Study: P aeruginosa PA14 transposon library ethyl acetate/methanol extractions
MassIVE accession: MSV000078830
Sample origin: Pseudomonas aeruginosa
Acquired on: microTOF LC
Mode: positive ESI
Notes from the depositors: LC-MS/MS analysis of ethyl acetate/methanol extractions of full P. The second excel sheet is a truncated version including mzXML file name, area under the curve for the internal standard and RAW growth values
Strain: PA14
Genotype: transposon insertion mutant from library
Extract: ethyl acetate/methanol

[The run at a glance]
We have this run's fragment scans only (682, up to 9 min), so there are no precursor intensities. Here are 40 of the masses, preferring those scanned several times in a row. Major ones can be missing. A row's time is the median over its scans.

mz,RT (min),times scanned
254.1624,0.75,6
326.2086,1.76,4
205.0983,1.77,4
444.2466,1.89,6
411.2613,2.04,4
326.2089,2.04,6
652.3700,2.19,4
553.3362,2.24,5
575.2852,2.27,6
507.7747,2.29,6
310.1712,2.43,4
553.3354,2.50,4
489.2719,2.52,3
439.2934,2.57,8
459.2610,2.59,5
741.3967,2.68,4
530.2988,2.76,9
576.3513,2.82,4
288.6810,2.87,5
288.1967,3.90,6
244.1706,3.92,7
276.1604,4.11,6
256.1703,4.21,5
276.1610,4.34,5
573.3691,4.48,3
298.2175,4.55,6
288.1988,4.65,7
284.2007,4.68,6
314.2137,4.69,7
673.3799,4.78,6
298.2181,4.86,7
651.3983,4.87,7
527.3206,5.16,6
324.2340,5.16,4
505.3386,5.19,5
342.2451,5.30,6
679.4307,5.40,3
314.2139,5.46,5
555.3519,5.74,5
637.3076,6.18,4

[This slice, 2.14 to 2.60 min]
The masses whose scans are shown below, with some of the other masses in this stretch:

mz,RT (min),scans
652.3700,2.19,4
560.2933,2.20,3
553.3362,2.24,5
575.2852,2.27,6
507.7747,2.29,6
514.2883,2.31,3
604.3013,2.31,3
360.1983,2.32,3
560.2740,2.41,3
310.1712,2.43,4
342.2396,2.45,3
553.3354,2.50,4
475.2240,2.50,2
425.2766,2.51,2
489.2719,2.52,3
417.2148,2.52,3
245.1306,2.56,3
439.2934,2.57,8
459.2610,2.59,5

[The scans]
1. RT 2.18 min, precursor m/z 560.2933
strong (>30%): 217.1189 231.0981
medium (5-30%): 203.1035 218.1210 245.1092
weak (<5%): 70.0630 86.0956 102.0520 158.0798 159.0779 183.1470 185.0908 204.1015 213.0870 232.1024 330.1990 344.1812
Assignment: Likely formula C24H41N5O10 ([M+H]+, ion C24H42N5O10+). Likely class: Polypeptides.
Fragment ions: m/z 231.0981 C9H15N2O5+ | m/z 217.1189 C9H17N2O4+ | m/z 203.1035 C8H15N2O4+
Possible structures for C24H41N5O10 [M+H]+ (probability): CCC(C)C(NC(=O)C(CCC(=O)O)NC(=O)C(N)C(C)O)C(=O)N1CCCC1C(=O)NC(C(=O)O)C(C)O (in silico) (0.12) | CC(C)CC(NC(=O)C(CCC(=O)O)NC(=O)C(N)C(C)O)C(=O)N1CCCC1C(=O)NC(C(=O)O)C(C)O (in silico) (0.07) | not listed (0.81)

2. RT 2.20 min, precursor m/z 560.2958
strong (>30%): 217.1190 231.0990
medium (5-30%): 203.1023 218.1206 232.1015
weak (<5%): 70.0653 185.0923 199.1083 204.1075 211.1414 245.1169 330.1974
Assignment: Likely formula C24H41N5O10 ([M+H]+, ion C24H42N5O10+). Likely class: Polypeptides.
Fragment ions: m/z 217.1190 C9H17N2O4+ | m/z 203.1023 C8H15N2O4+
Possible structures for C24H41N5O10 [M+H]+ (probability): CCC(C)C(NC(=O)C(CCC(=O)O)NC(=O)C(N)C(C)O)C(=O)N1CCCC1C(=O)NC(C(=O)O)C(C)O (in silico) (0.12) | CC(C)CC(NC(=O)C(CCC(=O)O)NC(=O)C(N)C(C)O)C(=O)N1CCCC1C(=O)NC(C(=O)O)C(C)O (in silico) (0.07) | not listed (0.81)

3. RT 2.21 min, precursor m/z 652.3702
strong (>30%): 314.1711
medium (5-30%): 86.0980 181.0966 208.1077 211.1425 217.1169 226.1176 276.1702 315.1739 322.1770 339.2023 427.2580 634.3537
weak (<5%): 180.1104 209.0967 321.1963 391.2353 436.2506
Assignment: Likely formula C30H49N7O9 ([M+H]+, ion C30H50N7O9+). Likely class: Polypeptides.
Fragment ions: m/z 634.3537 C30H48N7O8+ (H2O lost) | m/z 321.1963 C21H25N2O+ | m/z 276.1702 C15H22N3O2+ | m/z 226.1176 C10H16N3O3+ | m/z 217.1169 C9H17N2O4+ | m/z 209.0967 C15H13O+ | m/z 208.1077 C10H14N3O2+ | m/z 181.0966 C9H13N2O2+ | m/z 86.0980 C5H12N+
Possible structures for C30H49N7O9 [M+H]+ (probability): CC(C)CC(NC(=O)C1CCCN1C(=O)C(N)CCC(N)=O)C(=O)N1CCCC1C(=O)N1CCCC1C(=O)NC(C(=O)O)C(C)O (in silico) (0.16) | not listed (0.84)

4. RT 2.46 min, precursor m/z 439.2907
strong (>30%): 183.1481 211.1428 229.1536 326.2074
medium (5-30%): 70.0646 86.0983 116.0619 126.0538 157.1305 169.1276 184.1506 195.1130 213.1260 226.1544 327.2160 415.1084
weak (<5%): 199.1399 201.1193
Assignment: Likely formula C22H38N4O5 ([M+H]+, ion C22H39N4O5+). Likely class: Polypeptides.
Fragment ions: m/z 326.2074 C16H28N3O4+ | m/z 229.1536 C11H21N2O3+ | m/z 226.1544 C11H20N3O2+ | m/z 211.1428 C11H19N2O2+ | m/z 195.1130 C10H15N2O2+ | m/z 183.1481 C10H19N2O+ | m/z 126.0538 C6H8NO2+ | m/z 86.0983 C5H12N+ | m/z 70.0646 C4H8N+
Possible structures for C22H38N4O5 [M+H]+ (probability): CC(C)CC(N)C(=O)N1CCCC1C(=O)N1CCCC1C(=O)NC(CC(C)C)C(=O)O (0.09) | CCC(C)C(N)C(=O)N1CCCC1C(=O)N1CCCC1C(=O)NC(CC(C)C)C(=O)O (in silico) (0.07) | CCC(C)C(NC(=O)C1CCCN1C(=O)C1CCCN1C(=O)C(N)CC(C)C)C(=O)O (in silico) (0.04) | CCC(C)C(N)C(=O)N1CCCC1C(=O)N1CCCC1C(=O)NC(C(=O)O)C(C)CC (in silico) (0.04) | not listed (0.76)

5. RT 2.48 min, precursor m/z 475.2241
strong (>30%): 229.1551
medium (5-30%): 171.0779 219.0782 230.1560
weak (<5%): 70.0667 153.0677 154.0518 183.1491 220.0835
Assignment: Composition C20H35N4O7S+; not identified further.
Fragment ions: m/z 229.1551 C11H21N2O3+ | m/z 183.1491 C10H19N2O+ | m/z 171.0779 C7H11N2O3+ | m/z 70.0667 C4H8N+

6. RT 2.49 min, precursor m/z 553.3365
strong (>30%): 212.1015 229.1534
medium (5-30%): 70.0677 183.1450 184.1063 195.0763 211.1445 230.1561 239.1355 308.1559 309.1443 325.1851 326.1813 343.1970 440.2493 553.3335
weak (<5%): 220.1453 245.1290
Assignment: Likely formula C26H44N6O7 ([M+H]+, ion C26H45N6O7+).
Fragment ions: m/z 553.3335 C26H45N6O7+ precursor | m/z 326.1813 C14H24N5O4+ | m/z 309.1443 C15H21N2O5+ | m/z 308.1559 C10H22N5O6+ | m/z 245.1290 C14H17N2O2+ | m/z 239.1355 C7H19N4O5+ | m/z 229.1534 C11H21N2O3+ | m/z 220.1453 C12H18N3O+ | m/z 211.1445 C11H19N2O2+ | m/z 195.0763 C9H11N2O3+

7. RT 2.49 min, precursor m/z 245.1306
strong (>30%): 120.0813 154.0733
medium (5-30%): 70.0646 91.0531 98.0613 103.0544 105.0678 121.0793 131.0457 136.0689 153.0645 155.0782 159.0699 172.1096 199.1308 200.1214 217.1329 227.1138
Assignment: cyclo(L-Phe-D-Pro), O=C1NC(Cc2ccccc2)C(=O)N2CCCC12 or a close isomer (C14H16N2O2, [M+H]+). Likely class: Carboxylic acids and derivatives.
Fragment ions: m/z 217.1329 C13H17N2O+ (CO lost) | m/z 153.0645 C7H9N2O2+ (C7H8 lost) | m/z 120.0813 C8H10N+ | m/z 103.0544 C8H7+ | m/z 98.0613 C5H8NO+ | m/z 91.0531 C7H7+ | m/z 70.0646 C4H8N+
Possible structures (probability): cyclo(L-Phe-D-Pro), O=C1NC(Cc2ccccc2)C(=O)N2CCCC12 as [M+H]+ (0.39) | Prolylyphenylalanine, O=C(O)C(Cc1ccccc1)NC(=O)C1CCCN1 as [M+H-H2O]+ (0.03) | not listed (0.58)

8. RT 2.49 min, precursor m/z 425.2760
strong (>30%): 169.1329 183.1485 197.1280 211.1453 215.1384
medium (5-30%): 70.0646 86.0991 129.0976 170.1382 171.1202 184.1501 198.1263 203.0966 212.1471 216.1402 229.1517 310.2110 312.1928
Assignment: Likely formula C21H36N4O5 ([M+H]+, ion C21H37N4O5+).
Fragment ions: m/z 310.2110 C16H28N3O3+ | m/z 215.1384 C10H19N2O3+ | m/z 211.1453 C11H19N2O2+ | m/z 198.1263 C14H16N+ | m/z 197.1280 C10H17N2O2+ | m/z 183.1485 C10H19N2O+ | m/z 169.1329 C9H17N2O+ | m/z 70.0646 C4H8N+
Possible structures for C21H36N4O5 [M+H]+ (probability): CC(C)CC(N)C(=O)N1CCCC1C(=O)NC(C(=O)N1CCCC1C(=O)O)C(C)C (in silico) (0.14) | CCC(C)C(N)C(=O)N1CCCC1C(=O)NC(C(=O)N1CCCC1C(=O)O)C(C)C (in silico) (0.04) | not listed (0.82)

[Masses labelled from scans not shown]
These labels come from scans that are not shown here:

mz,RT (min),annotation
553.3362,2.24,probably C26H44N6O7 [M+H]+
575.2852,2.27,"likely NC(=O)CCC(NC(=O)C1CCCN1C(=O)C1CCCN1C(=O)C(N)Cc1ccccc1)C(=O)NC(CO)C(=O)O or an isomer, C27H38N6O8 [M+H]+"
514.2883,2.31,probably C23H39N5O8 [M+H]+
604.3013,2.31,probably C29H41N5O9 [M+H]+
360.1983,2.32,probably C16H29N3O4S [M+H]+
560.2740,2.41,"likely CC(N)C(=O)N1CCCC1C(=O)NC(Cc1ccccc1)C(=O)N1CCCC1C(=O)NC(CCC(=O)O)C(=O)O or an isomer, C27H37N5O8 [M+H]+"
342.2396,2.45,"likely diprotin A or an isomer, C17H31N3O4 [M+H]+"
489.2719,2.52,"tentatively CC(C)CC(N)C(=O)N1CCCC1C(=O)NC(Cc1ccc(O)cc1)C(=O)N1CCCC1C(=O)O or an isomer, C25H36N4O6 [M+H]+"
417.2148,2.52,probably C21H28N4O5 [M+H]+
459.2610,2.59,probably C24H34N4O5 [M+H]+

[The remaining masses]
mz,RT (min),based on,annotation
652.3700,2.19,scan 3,probably C30H49N7O9 [M+H]+
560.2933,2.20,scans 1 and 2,probably C24H41N5O10 [M+H]+
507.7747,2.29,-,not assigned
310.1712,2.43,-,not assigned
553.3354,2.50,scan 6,probably C26H44N6O7 [M+H]+
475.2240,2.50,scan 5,C20H35N4O7S+
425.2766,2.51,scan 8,probably C21H36N4O5 [M+H]+
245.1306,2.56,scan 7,"cyclo(L-Phe-D-Pro) or an isomer, C14H16N2O2 [M+H]+"
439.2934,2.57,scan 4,probably C22H38N4O5 [M+H]+